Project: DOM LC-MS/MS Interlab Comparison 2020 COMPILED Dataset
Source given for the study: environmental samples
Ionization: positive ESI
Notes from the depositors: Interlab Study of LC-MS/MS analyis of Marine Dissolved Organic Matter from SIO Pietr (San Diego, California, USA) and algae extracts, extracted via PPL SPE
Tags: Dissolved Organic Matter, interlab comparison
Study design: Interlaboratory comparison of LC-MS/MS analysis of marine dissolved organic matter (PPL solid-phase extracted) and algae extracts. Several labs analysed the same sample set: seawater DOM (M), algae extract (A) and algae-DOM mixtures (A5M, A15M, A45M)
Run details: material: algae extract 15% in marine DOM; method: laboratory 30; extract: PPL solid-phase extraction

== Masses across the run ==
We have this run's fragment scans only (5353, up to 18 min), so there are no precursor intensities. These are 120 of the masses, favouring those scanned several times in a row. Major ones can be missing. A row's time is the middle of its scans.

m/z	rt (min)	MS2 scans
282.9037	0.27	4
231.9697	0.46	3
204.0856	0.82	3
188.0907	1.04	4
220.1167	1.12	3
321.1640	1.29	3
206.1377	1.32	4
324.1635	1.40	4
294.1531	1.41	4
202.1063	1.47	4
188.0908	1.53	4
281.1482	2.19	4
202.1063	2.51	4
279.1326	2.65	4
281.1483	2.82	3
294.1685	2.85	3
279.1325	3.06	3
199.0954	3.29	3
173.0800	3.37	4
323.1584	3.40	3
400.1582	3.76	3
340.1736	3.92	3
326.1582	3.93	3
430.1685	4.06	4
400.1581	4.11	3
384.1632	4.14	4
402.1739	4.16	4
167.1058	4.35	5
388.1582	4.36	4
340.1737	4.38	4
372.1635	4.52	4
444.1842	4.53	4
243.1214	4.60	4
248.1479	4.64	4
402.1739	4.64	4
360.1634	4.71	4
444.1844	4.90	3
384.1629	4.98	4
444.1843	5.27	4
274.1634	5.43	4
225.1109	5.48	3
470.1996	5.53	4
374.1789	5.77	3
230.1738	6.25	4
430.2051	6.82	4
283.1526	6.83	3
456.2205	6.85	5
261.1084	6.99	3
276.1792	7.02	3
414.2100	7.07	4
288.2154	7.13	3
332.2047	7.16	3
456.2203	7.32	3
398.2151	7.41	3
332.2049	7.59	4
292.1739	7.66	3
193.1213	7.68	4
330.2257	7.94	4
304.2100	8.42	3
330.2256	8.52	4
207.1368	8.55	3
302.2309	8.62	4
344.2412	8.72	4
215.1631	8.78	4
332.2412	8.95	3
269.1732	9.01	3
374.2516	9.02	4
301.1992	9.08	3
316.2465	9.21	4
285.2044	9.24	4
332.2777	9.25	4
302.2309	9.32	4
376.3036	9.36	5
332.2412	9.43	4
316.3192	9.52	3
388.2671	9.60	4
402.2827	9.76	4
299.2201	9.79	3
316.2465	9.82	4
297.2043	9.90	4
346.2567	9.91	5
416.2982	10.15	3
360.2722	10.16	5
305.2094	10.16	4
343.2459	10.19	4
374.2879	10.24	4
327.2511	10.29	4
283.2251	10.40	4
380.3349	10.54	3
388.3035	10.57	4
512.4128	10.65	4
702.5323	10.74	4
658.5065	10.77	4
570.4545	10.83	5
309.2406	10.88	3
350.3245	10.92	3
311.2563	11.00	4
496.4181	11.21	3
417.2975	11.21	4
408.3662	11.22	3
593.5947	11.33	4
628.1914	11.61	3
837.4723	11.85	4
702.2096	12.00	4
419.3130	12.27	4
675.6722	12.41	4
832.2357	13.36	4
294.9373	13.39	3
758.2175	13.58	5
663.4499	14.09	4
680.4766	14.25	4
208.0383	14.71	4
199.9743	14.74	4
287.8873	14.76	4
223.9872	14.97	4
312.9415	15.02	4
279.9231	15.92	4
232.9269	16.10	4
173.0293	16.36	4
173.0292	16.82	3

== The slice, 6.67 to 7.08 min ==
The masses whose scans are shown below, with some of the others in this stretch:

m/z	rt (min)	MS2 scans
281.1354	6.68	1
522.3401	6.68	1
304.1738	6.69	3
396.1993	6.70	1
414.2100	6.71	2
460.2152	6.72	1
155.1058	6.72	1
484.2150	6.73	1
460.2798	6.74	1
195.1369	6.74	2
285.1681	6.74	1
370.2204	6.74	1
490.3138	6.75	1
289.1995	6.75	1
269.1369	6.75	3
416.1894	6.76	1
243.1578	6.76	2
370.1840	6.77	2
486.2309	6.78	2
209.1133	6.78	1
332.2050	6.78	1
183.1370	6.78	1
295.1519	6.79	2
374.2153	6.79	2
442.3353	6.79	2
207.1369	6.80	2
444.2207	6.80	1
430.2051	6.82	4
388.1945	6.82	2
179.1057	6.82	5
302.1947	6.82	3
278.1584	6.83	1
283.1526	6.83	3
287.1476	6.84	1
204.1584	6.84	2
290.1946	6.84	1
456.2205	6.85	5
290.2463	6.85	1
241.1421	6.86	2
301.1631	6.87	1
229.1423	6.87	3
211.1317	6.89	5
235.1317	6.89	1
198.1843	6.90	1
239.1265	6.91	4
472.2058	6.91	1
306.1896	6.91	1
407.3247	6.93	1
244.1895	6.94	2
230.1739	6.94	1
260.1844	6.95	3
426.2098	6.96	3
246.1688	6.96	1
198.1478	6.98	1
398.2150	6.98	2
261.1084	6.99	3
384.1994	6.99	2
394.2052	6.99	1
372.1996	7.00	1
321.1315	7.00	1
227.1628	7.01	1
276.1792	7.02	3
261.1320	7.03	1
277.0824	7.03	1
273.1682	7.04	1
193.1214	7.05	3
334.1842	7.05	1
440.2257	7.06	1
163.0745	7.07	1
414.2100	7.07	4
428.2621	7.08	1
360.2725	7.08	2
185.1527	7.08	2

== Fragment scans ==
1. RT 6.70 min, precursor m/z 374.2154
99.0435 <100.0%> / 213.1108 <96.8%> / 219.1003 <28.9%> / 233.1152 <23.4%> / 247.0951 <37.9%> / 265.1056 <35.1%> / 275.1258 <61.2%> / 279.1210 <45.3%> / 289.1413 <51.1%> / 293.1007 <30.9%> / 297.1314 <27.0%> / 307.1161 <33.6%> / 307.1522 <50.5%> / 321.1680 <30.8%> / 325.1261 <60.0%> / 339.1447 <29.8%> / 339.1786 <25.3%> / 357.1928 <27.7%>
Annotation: Likely formula C18H28O7 ([M+NH4]+, ion C18H32NO7+).
Peaks: 99.0435: C5H7O2+; 213.1108: C11H17O4+; 275.1258: C16H19O4+; 279.1210: C15H19O5+; 289.1413: C17H21O4+; 297.1314: C15H21O6+; 307.1522: C17H23O5+; 321.1680: C18H25O5+; 339.1786: C18H27O6+

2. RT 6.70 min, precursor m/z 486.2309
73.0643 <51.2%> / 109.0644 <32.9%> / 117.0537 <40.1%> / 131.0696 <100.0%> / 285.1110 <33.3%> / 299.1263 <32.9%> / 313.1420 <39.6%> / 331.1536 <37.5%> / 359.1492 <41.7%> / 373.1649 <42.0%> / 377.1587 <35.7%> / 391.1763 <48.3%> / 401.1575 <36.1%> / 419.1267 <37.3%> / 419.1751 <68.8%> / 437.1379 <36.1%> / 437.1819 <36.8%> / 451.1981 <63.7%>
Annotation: The ion is C23H36NO10+.

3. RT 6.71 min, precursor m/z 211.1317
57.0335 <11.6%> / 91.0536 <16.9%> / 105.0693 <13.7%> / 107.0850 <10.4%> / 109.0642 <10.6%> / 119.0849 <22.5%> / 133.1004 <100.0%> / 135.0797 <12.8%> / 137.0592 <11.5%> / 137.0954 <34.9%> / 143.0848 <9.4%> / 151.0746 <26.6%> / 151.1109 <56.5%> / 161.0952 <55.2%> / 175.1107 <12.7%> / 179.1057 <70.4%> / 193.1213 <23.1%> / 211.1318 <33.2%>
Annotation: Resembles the [M+H]+ spectrum of Methyl jasmonate (CCC=CCC1C(=O)CCC1CC(=O)OC, m/z 225.1485); the precursor differs by -CH2. So [M+H]+ of C12H18O3. Most simply one CH2 fewer (demethylated form or lower homolog), position undetermined. The formula is firmer than the structure.
Peaks: 57.0335: C3H5O+; 91.0536: C7H7+; 105.0693: C8H9+; 107.0850: C8H11+; 109.0642: C7H9O+; 119.0849: C9H11+; 133.1004: C10H13+; 135.0797: C9H11O+; 137.0592: C8H9O2+; 137.0954: C9H13O+; 151.0746: C9H11O2+; 151.1109: C10H15O+; 161.0952: C11H13O+; 175.1107: C12H15O+; 179.1057: C11H15O2+; 193.1213: C12H17O2+; 211.1318: precursor

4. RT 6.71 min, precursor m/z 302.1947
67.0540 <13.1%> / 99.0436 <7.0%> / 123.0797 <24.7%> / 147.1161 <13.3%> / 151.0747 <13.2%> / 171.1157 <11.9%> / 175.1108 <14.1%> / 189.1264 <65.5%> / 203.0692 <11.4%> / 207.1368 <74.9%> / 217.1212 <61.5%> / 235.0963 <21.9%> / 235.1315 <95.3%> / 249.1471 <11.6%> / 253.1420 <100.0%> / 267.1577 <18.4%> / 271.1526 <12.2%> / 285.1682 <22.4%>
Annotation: The ion is C15H28NO5+.
Peaks: 67.0540: C5H7+; 99.0436: C5H7O2+; 123.0797: C8H11O+; 147.1161: C11H15+; 151.0747: C9H11O2+; 171.1157: C13H15+; 175.1108: C12H15O+; 189.1264: C13H17O+; 207.1368: C13H19O2+; 217.1212: C14H17O2+; 235.1315: C14H19O3+; 249.1471: C15H21O3+; 253.1420: C14H21O4+; 267.1577: C15H23O4+; 271.1526: C14H23O5+; 285.1682: C15H25O5+

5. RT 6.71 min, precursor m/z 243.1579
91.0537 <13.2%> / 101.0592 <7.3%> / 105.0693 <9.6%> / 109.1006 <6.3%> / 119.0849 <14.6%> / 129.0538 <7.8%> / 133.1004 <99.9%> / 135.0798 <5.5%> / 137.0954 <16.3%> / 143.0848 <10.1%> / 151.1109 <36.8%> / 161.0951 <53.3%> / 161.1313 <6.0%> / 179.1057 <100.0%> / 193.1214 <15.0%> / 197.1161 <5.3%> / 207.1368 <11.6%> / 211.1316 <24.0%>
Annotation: Likely formula C13H22O4 ([M+H]+, ion C13H23O4+).
Structure candidates for C13H22O4 [M+H]+, most likely first: dimethyl undec-3-enedioate, COC(=O)CC=CCCCCCCC(=O)OC (0.37); dimethyl 5-methylidenedecanedioate, C=C(CCCCC(=O)OC)CCCC(=O)OC (0.03); not listed (0.60)
Peaks: 91.0537: C7H7+; 101.0592: C5H9O2+; 105.0693: C8H9+; 109.1006: C8H13+; 119.0849: C9H11+; 129.0538: C6H9O3+; 133.1004: C10H13+; 137.0954: C9H13O+; 143.0848: C11H11+; 151.1109: C10H15O+; 161.0951: C11H13O+; 161.1313: C12H17+; 179.1057: C11H15O2+; 193.1214: C12H17O2+; 197.1161: C11H17O3+; 207.1368: C13H19O2+; 211.1316: C12H19O3+

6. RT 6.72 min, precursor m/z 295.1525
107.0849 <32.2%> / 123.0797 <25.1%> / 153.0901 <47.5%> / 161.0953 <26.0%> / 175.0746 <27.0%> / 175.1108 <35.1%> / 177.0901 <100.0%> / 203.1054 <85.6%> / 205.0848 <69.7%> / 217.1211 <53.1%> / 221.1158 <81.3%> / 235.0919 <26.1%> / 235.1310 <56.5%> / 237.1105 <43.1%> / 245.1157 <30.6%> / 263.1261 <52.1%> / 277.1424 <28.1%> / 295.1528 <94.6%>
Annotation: The ion is C16H23O5+.
Peaks: 107.0849: C8H11+; 123.0797: C8H11O+; 153.0901: C9H13O2+; 161.0953: C11H13O+; 175.0746: C11H11O2+; 175.1108: C12H15O+; 177.0901: C11H13O2+; 203.1054: C13H15O2+; 205.0848: C12H13O3+; 217.1211: C14H17O2+; 221.1158: C13H17O3+; 235.1310: C14H19O3+; 237.1105: C13H17O4+; 245.1157: C15H17O3+; 263.1261: C15H19O4+; 277.1424: C16H21O4+; 295.1528: precursor

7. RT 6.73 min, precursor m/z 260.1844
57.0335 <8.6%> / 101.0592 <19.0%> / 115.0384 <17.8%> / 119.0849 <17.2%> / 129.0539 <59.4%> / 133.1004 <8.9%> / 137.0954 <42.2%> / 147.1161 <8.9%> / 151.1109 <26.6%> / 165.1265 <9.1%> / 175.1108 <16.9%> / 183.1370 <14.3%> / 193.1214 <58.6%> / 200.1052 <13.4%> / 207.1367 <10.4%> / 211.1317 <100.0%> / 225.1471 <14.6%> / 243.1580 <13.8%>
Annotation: The ion is C13H26NO4+.
Peaks: 57.0335: C3H5O+; 101.0592: C5H9O2+; 115.0384: C5H7O3+; 119.0849: C9H11+; 129.0539: C6H9O3+; 133.1004: C10H13+; 137.0954: C9H13O+; 147.1161: C11H15+; 151.1109: C10H15O+; 165.1265: C11H17O+; 175.1108: C12H15O+; 183.1370: C11H19O2+; 193.1214: C12H17O2+; 207.1367: C13H19O2+; 211.1317: C12H19O3+; 225.1471: C13H21O3+; 243.1580: C13H23O4+

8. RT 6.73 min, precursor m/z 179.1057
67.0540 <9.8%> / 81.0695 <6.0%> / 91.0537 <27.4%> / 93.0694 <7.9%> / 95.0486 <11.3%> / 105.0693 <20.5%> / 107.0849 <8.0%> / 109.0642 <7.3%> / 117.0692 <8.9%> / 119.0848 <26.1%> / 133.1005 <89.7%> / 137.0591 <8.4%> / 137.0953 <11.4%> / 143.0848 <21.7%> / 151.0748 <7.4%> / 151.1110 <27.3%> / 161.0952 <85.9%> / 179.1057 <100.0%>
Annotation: The ion is C11H15O2+.
Peaks: 67.0540: C5H7+; 81.0695: C6H9+; 91.0537: C7H7+; 93.0694: C7H9+; 95.0486: C6H7O+; 105.0693: C8H9+; 107.0849: C8H11+; 109.0642: C7H9O+; 117.0692: C9H9+; 119.0848: C9H11+; 133.1005: C10H13+; 137.0591: C8H9O2+; 137.0953: C9H13O+; 143.0848: C11H11+; 151.0748: C9H11O2+; 151.1110: C10H15O+; 161.0952: C11H13O+; 179.1057: precursor

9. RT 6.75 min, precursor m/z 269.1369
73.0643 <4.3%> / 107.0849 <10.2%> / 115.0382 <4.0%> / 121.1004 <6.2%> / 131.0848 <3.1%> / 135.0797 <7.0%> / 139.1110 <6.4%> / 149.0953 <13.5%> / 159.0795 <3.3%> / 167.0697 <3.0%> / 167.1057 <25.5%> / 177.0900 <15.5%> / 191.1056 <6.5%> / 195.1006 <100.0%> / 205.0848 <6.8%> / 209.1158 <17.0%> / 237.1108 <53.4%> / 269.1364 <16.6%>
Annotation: The ion is C14H21O5+.
Peaks: 73.0643: C4H9O+; 107.0849: C8H11+; 115.0382: C5H7O3+; 121.1004: C9H13+; 135.0797: C9H11O+; 139.1110: C9H15O+; 149.0953: C10H13O+; 167.1057: C10H15O2+; 177.0900: C11H13O2+; 191.1056: C12H15O2+; 195.1006: C11H15O3+; 205.0848: C12H13O3+; 209.1158: C12H17O3+; 237.1108: C13H17O4+; 269.1364: precursor

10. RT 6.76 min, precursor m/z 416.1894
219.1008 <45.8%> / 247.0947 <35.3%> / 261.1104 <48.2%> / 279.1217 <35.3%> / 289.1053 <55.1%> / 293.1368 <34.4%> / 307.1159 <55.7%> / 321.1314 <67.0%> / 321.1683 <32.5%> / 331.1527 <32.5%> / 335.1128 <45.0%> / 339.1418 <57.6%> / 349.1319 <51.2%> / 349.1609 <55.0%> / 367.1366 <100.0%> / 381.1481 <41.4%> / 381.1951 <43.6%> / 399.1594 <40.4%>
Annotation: Likely formula C19H26O9 ([M+NH4]+, ion C19H30NO9+).
Peaks: 219.1008: C13H15O3+; 279.1217: C15H19O5+; 289.1053: C16H17O5+; 293.1368: C16H21O5+; 307.1159: C16H19O6+; 321.1314: C17H21O6+; 321.1683: C18H25O5+; 339.1418: C17H23O7+; 367.1366: C18H23O8+

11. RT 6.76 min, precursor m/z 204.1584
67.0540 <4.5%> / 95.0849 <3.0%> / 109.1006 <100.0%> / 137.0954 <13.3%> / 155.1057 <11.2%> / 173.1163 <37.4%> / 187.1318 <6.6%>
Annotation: The ion is C10H22NO3+.
Peaks: 67.0540: C5H7+; 109.1006: C8H13+; 137.0954: C9H13O+; 155.1057: C9H15O2+; 173.1163: C9H17O3+; 187.1318: C10H19O3+

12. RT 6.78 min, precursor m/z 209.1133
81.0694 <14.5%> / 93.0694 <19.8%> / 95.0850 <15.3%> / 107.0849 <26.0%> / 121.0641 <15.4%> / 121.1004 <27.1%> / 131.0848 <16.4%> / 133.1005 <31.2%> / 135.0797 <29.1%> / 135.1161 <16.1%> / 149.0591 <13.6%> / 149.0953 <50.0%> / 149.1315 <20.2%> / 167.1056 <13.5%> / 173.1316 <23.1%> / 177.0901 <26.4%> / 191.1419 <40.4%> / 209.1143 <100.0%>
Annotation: Likely formula C10H18O3 ([M+Na]+, ion C10H18NaO3+).
Peaks: 81.0694: C6H9+; 93.0694: C7H9+; 95.0850: C7H11+; 107.0849: C8H11+; 121.0641: C8H9O+; 121.1004: C9H13+; 131.0848: C10H11+; 133.1005: C10H13+; 135.0797: C9H11O+; 135.1161: C10H15+; 149.0953: C10H13O+; 167.1056: C10H15O2+; 209.1143: precursor

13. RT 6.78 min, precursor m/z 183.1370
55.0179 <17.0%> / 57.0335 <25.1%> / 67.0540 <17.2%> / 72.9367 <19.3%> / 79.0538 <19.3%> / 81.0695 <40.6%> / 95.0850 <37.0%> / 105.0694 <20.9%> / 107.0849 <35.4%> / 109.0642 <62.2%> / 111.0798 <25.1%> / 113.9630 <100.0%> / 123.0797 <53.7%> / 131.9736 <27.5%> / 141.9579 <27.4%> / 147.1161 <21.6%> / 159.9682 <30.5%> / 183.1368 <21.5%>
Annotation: Likely formula C11H18O2 ([M+H]+, ion C11H19O2+).
Peaks: 55.0179: C3H3O+; 57.0335: C3H5O+; 67.0540: C5H7+; 79.0538: C6H7+; 81.0695: C6H9+; 95.0850: C7H11+; 105.0694: C8H9+; 107.0849: C8H11+; 109.0642: C7H9O+; 111.0798: C7H11O+; 123.0797: C8H11O+; 147.1161: C11H15+; 183.1368: precursor

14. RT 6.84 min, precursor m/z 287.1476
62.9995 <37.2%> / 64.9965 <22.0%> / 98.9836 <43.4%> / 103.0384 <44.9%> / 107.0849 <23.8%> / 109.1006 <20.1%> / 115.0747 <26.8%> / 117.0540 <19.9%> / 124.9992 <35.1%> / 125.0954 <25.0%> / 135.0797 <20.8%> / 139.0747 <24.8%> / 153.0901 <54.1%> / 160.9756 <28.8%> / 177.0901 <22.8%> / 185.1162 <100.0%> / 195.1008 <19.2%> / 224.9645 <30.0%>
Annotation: Likely formula C14H22O6 ([M+H]+, ion C14H23O6+).
Peaks: 103.0384: C4H7O3+; 107.0849: C8H11+; 109.1006: C8H13+; 115.0747: C6H11O2+; 117.0540: C5H9O3+; 125.0954: C8H13O+; 135.0797: C9H11O+; 139.0747: C8H11O2+; 153.0901: C9H13O2+; 177.0901: C11H13O2+; 185.1162: C10H17O3+; 195.1008: C11H15O3+

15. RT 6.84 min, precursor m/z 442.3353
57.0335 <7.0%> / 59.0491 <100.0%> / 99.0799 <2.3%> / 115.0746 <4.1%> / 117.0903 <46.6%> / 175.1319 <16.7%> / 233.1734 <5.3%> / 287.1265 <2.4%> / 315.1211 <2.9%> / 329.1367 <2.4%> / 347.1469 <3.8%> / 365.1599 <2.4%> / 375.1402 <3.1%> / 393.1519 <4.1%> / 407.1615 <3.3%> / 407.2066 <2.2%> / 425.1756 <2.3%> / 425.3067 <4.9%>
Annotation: [M+NH4]+ of C21H44O8, probably PPG (7), CC(O)COC(C)COC(C)COC(C)COC(C)COC(C)COC(C)CO. Class: Organooxygen compounds.
Structure candidates for C21H44O8 [M+NH4]+, most likely first: PPG (7), CC(O)COC(C)COC(C)COC(C)COC(C)COC(C)COC(C)CO (0.83); CC(O)COCC(C)OCC(C)OCC(C)OCC(C)OCC(C)OCC(C)O (0.03); not listed (0.14)
Peaks: 57.0335: C3H5O+; 59.0491: C3H7O+; 115.0746: C6H11O2+; 117.0903: C6H13O2+; 175.1319: C9H19O3+; 233.1734: C12H25O4+

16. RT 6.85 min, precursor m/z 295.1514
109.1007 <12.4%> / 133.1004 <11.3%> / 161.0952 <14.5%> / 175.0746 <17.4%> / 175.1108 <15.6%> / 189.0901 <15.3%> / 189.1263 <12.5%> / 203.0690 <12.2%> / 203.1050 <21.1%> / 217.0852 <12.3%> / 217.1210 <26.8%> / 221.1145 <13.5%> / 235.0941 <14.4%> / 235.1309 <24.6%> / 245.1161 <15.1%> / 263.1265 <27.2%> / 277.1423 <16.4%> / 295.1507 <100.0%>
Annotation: Likely formula C16H22O5 ([M+H]+, ion C16H23O5+).
Peaks: 109.1007: C8H13+; 133.1004: C10H13+; 161.0952: C11H13O+; 175.0746: C11H11O2+; 175.1108: C12H15O+; 189.0901: C12H13O2+; 189.1263: C13H17O+; 203.1050: C13H15O2+; 217.0852: C13H13O3+; 217.1210: C14H17O2+; 235.1309: C14H19O3+; 245.1161: C15H17O3+; 263.1265: C15H19O4+; 277.1423: C16H21O4+; 295.1507: precursor

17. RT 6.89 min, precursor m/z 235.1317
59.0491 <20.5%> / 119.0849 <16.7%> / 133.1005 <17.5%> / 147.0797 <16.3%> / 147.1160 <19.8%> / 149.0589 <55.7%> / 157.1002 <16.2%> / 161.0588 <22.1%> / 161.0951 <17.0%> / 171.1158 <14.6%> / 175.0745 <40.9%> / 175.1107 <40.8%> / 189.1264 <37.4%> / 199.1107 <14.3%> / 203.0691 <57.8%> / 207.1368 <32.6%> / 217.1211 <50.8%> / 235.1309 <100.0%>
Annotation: The ion is C14H19O3+.
Peaks: 59.0491: C3H7O+; 119.0849: C9H11+; 133.1005: C10H13+; 147.0797: C10H11O+; 147.1160: C11H15+; 149.0589: C9H9O2+; 157.1002: C12H13+; 161.0588: C10H9O2+; 161.0951: C11H13O+; 171.1158: C13H15+; 175.0745: C11H11O2+; 175.1107: C12H15O+; 189.1264: C13H17O+; 199.1107: C14H15O+; 207.1368: C13H19O2+; 217.1211: C14H17O2+; 235.1309: precursor

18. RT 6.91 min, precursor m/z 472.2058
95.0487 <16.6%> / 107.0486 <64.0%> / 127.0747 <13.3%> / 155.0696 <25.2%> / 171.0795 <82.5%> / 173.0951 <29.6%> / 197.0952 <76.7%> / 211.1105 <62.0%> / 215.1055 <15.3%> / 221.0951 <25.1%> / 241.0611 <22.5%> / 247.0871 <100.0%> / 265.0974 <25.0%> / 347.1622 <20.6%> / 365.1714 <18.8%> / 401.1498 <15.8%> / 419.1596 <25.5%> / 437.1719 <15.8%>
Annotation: Ion formula probably C23H35ClNO7+.
Peaks: 95.0487: C6H7O+; 107.0486: C7H7O+; 127.0747: C7H11O2+; 155.0696: C8H11O3+; 171.0795: C12H11O+; 173.0951: C12H13O+; 197.0952: C14H13O+; 211.1105: C15H15O+; 215.1055: C14H15O2+; 221.0951: C16H13O+; 241.0611: C12H14ClO3+; 247.0871: C15H16ClO+; 265.0974: C15H18ClO2+; 347.1622: C20H26ClNO2+•; 365.1714: C17H30ClO6+; 401.1498: C23H26ClO4+; 419.1596: C23H28ClO5+

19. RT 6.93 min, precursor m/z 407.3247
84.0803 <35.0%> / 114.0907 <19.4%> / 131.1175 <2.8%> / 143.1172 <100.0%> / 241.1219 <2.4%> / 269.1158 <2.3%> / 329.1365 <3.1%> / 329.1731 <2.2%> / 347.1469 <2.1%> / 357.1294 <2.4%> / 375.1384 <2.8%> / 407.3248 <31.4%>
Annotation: Ion formula probably C24H43N2O3+.
Peaks: 84.0803: C5H10N+; 114.0907: C6H12NO+; 143.1172: C7H15N2O+; 407.3248: precursor

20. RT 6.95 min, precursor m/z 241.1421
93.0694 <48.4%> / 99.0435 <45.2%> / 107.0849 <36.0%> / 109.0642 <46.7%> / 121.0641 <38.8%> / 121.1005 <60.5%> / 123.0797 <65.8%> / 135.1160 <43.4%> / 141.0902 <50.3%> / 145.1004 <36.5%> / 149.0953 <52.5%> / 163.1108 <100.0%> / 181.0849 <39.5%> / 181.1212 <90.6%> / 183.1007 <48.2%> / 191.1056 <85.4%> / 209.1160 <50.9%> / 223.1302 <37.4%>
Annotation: The ion is C13H21O4+.
Peaks: 93.0694: C7H9+; 99.0435: C5H7O2+; 107.0849: C8H11+; 109.0642: C7H9O+; 121.0641: C8H9O+; 121.1005: C9H13+; 123.0797: C8H11O+; 135.1160: C10H15+; 141.0902: C8H13O2+; 145.1004: C11H13+; 149.0953: C10H13O+; 163.1108: C11H15O+; 181.0849: C10H13O3+; 181.1212: C11H17O2+; 183.1007: C10H15O3+; 191.1056: C12H15O2+; 209.1160: C12H17O3+

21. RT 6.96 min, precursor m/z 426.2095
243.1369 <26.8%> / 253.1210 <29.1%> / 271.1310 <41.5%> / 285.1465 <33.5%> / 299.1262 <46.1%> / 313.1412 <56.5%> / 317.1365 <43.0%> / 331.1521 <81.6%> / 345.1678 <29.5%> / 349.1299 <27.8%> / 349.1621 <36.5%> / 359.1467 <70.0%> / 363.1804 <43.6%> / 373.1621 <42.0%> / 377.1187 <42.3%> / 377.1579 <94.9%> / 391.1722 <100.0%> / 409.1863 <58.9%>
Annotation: Likely formula C21H28O8 ([M+NH4]+, ion C21H32NO8+).
Peaks: 243.1369: C16H19O2+; 285.1465: C18H21O3+; 299.1262: C18H19O4+; 313.1412: C19H21O4+; 317.1365: C18H21O5+; 331.1521: C19H23O5+; 345.1678: C20H25O5+; 349.1621: C19H25O6+; 359.1467: C20H23O6+; 373.1621: C21H25O6+; 377.1579: C20H25O7+; 391.1722: C21H27O7+

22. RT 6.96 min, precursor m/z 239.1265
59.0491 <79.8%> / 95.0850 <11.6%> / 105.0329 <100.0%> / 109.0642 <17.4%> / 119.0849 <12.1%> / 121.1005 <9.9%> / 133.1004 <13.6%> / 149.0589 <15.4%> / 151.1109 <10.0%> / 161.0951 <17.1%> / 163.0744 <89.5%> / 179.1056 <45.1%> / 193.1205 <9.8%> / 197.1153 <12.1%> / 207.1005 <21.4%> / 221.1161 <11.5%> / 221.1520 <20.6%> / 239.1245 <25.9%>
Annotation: The ion is C13H19O4+. Class: Benzene and substituted derivatives.
Peaks: 59.0491: C3H7O+; 95.0850: C7H11+; 105.0329: C7H5O+; 109.0642: C7H9O+; 119.0849: C9H11+; 121.1005: C9H13+; 133.1004: C10H13+; 149.0589: C9H9O2+; 151.1109: C10H15O+; 161.0951: C11H13O+; 163.0744: C10H11O2+; 179.1056: C11H15O2+; 193.1205: C12H17O2+; 197.1153: C11H17O3+; 207.1005: C12H15O3+; 221.1161: C13H17O3+; 239.1245: precursor

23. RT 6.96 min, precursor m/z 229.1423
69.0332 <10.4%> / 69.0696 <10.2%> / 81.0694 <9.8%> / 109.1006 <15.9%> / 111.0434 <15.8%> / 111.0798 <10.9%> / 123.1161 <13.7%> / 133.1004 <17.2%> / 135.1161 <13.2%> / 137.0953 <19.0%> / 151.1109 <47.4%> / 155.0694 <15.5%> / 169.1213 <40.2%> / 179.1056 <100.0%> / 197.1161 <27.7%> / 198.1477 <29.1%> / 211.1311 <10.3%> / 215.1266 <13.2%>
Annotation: The ion is C12H21O4+.
Peaks: 69.0332: C4H5O+; 69.0696: C5H9+; 81.0694: C6H9+; 109.1006: C8H13+; 111.0434: C6H7O2+; 111.0798: C7H11O+; 123.1161: C9H15+; 133.1004: C10H13+; 135.1161: C10H15+; 137.0953: C9H13O+; 151.1109: C10H15O+; 155.0694: C8H11O3+; 169.1213: C10H17O2+; 179.1056: C11H15O2+; 197.1161: C11H17O3+; 211.1311: C12H19O3+; 215.1266: C11H19O4+

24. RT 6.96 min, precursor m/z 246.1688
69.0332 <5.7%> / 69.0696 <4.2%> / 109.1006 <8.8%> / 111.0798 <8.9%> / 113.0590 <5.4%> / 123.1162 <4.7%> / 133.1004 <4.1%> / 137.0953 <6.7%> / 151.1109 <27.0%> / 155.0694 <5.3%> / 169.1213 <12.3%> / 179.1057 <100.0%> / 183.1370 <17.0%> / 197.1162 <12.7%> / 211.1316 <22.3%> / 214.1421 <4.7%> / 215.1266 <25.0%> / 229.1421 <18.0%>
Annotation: The ion is C12H24NO4+.
Peaks: 69.0332: C4H5O+; 69.0696: C5H9+; 109.1006: C8H13+; 111.0798: C7H11O+; 113.0590: C6H9O2+; 123.1162: C9H15+; 133.1004: C10H13+; 137.0953: C9H13O+; 151.1109: C10H15O+; 169.1213: C10H17O2+; 179.1057: C11H15O2+; 183.1370: C11H19O2+; 197.1162: C11H17O3+; 211.1316: C12H19O3+; 214.1421: C11H20NO3+; 215.1266: C11H19O4+; 229.1421: C12H21O4+

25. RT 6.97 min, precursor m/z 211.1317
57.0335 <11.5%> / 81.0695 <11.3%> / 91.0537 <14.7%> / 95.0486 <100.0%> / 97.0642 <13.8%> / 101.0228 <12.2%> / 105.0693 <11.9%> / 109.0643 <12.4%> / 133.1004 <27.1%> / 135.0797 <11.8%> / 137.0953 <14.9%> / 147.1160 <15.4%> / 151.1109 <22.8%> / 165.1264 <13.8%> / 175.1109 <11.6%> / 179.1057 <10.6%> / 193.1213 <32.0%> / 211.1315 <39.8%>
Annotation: The ion is C12H19O3+.
Peaks: 57.0335: C3H5O+; 81.0695: C6H9+; 91.0537: C7H7+; 95.0486: C6H7O+; 97.0642: C6H9O+; 101.0228: C4H5O3+; 105.0693: C8H9+; 109.0643: C7H9O+; 133.1004: C10H13+; 135.0797: C9H11O+; 137.0953: C9H13O+; 147.1160: C11H15+; 151.1109: C10H15O+; 165.1264: C11H17O+; 175.1109: C12H15O+; 179.1057: C11H15O2+; 193.1213: C12H17O2+; 211.1315: precursor

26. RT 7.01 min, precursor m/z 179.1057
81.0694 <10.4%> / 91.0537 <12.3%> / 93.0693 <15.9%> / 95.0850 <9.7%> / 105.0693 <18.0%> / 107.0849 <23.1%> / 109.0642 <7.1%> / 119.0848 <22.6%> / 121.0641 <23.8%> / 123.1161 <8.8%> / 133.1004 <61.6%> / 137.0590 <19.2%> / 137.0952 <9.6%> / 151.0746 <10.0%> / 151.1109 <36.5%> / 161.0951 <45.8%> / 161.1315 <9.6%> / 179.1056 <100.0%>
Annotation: The ion is C11H15O2+.
Peaks: 81.0694: C6H9+; 91.0537: C7H7+; 93.0693: C7H9+; 95.0850: C7H11+; 105.0693: C8H9+; 107.0849: C8H11+; 109.0642: C7H9O+; 119.0848: C9H11+; 121.0641: C8H9O+; 123.1161: C9H15+; 133.1004: C10H13+; 137.0590: C8H9O2+; 137.0952: C9H13O+; 151.0746: C9H11O2+; 151.1109: C10H15O+; 161.0951: C11H13O+; 179.1056: precursor

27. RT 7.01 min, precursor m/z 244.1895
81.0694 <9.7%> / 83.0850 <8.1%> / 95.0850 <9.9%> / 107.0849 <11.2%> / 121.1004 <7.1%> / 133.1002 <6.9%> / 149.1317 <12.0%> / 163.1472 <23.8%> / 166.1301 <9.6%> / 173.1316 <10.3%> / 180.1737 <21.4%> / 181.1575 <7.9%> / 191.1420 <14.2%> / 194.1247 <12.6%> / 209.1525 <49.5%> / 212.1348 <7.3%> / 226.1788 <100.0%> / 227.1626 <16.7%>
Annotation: The ion is C13H26NO3+.
Peaks: 81.0694: C6H9+; 83.0850: C6H11+; 95.0850: C7H11+; 107.0849: C8H11+; 121.1004: C9H13+; 133.1002: C10H13+; 149.1317: C11H17+; 163.1472: C12H19+; 173.1316: C13H17+; 180.1737: C12H22N+; 181.1575: C12H21O+; 191.1420: C13H19O+; 209.1525: C13H21O2+; 226.1788: C13H24NO2+; 227.1626: C13H23O3+

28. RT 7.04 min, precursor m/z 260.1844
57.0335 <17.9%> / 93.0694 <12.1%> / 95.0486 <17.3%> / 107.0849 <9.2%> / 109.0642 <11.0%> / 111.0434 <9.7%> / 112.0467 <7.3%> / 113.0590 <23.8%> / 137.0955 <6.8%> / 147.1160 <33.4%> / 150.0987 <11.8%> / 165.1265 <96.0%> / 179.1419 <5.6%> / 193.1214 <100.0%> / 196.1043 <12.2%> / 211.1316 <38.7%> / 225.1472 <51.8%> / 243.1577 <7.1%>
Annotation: Likely formula C13H22O4 ([M+NH4]+, ion C13H26NO4+).
Peaks: 57.0335: C3H5O+; 93.0694: C7H9+; 95.0486: C6H7O+; 107.0849: C8H11+; 109.0642: C7H9O+; 111.0434: C6H7O2+; 113.0590: C6H9O2+; 137.0955: C9H13O+; 147.1160: C11H15+; 165.1265: C11H17O+; 179.1419: C12H19O+; 193.1214: C12H17O2+; 211.1316: C12H19O3+; 225.1472: C13H21O3+; 243.1577: C13H23O4+

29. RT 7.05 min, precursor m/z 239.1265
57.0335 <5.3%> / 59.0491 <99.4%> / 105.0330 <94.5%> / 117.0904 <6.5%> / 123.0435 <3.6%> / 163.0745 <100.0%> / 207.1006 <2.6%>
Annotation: Likely formula C13H18O4 ([M+H]+, ion C13H19O4+).
Structure candidates for C13H18O4 [M+H]+, most likely first: 2-[2-(2-methoxyethoxy)ethoxy]-1-phenylethanone, COCCOCCOCC(=O)c1ccccc1 (0.14); 1-(2-hydroxypropoxy)propan-2-yl benzoate, CC(O)COCC(C)OC(=O)c1ccccc1 (0.09); not listed (0.77)
Peaks: 57.0335: C3H5O+; 59.0491: C3H7O+; 105.0330: C7H5O+; 117.0904: C6H13O2+; 163.0745: C10H11O2+

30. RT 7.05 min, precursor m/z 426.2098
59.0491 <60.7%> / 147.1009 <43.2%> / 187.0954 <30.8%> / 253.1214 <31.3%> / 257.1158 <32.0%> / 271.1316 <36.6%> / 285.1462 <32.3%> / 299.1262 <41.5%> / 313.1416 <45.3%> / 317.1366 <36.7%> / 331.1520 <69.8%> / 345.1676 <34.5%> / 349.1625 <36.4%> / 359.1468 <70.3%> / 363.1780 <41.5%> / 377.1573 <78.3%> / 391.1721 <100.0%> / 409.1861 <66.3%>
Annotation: Likely formula C21H28O8 ([M+NH4]+, ion C21H32NO8+).
Peaks: 59.0491: C3H7O+; 147.1009: C7H15O3+; 187.0954: C9H15O4+; 285.1462: C18H21O3+; 299.1262: C18H19O4+; 313.1416: C19H21O4+; 317.1366: C18H21O5+; 331.1520: C19H23O5+; 345.1676: C20H25O5+; 349.1625: C19H25O6+; 359.1468: C20H23O6+; 363.1780: C20H27O6+; 377.1573: C20H25O7+; 391.1721: C21H27O7+

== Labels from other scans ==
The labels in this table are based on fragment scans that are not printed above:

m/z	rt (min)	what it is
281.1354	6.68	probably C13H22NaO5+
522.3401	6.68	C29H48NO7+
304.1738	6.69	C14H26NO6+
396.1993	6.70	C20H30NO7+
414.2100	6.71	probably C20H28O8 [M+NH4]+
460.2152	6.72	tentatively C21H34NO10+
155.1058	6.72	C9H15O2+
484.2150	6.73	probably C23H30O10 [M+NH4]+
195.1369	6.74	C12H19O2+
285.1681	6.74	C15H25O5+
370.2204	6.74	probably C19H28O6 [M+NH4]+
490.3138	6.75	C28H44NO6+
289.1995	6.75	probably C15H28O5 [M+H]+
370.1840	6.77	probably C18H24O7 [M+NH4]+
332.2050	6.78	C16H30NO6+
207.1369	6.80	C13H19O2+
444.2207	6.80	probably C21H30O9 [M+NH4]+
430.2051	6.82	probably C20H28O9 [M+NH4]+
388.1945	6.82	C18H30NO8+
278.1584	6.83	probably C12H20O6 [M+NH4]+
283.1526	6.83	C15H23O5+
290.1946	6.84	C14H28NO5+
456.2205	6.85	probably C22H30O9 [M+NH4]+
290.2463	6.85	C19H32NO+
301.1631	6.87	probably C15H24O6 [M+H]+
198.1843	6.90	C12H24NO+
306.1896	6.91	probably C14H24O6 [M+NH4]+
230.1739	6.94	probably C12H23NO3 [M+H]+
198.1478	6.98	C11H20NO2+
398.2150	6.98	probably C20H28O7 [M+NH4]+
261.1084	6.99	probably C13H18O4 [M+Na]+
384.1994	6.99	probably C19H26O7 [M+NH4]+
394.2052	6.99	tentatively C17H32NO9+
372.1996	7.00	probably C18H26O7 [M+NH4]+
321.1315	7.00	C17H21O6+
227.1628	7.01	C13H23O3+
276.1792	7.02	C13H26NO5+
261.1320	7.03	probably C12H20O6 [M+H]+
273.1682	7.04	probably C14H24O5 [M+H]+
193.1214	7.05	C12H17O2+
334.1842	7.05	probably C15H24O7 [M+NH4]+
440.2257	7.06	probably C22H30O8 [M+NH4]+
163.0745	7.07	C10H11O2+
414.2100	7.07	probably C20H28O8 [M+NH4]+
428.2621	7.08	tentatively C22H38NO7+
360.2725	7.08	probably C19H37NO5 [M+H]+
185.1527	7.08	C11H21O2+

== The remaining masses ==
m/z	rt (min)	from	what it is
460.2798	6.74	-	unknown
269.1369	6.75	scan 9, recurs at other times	C14H21O5+ (perhaps background, or a peak's tail)
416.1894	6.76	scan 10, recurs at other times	probably C19H26O9 [M+NH4]+ (perhaps background, or a peak's tail)
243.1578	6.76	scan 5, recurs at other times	probably C13H22O4 [M+H]+ (perhaps background, or a peak's tail)
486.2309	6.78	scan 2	probably C23H36NO10+
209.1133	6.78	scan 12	probably C10H18O3 [M+Na]+
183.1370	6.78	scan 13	probably C11H18O2 [M+H]+
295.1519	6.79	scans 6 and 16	probably C16H22O5 [M+H]+
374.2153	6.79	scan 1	probably C18H28O7 [M+NH4]+
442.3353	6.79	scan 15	likely PPG (7), C21H44O8 [M+NH4]+, usually a lab contaminant
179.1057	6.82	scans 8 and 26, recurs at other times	C11H15O2+ (perhaps background, or a peak's tail)
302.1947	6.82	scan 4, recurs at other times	C15H28NO5+ (perhaps background, or a peak's tail)
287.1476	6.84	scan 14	probably C14H22O6 [M+H]+
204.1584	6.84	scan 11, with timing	probably [M+NH4]+ of the molecule that gives 209.1133 (C10H18O3)
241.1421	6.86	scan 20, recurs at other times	C13H21O4+ (perhaps background, or a peak's tail)
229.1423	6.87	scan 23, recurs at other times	C12H21O4+ (perhaps background, or a peak's tail)
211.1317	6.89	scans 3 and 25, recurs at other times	probably C12H18O3 [M+H]+ (perhaps background, or a peak's tail)
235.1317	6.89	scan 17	C14H19O3+
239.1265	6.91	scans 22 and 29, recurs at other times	probably C13H18O4 [M+H]+ (perhaps background, or a peak's tail)
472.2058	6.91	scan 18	tentatively C23H35ClNO7+
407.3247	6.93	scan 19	tentatively C24H43N2O3+
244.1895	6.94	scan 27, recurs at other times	C13H26NO3+ (perhaps background, or a peak's tail)
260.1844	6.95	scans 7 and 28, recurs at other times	probably C13H22O4 [M+NH4]+ (perhaps background, or a peak's tail)
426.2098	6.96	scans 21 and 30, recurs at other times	probably C21H28O8 [M+NH4]+ (perhaps background, or a peak's tail)
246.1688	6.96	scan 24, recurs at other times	C12H24NO4+ (perhaps background, or a peak's tail)
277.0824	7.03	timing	probably [M+K]+ of the molecule that gives 261.1084 (C13H18O4)

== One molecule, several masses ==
- At 6.78 min, 2 masses probably come from one molecule, C10H18O3: 209.1133 [M+Na]+ and 204.1584 [M+NH4]+.
- At 6.99 min, 2 masses probably come from one molecule, C13H18O4: 261.1084 [M+Na]+ and 277.0824 [M+K]+.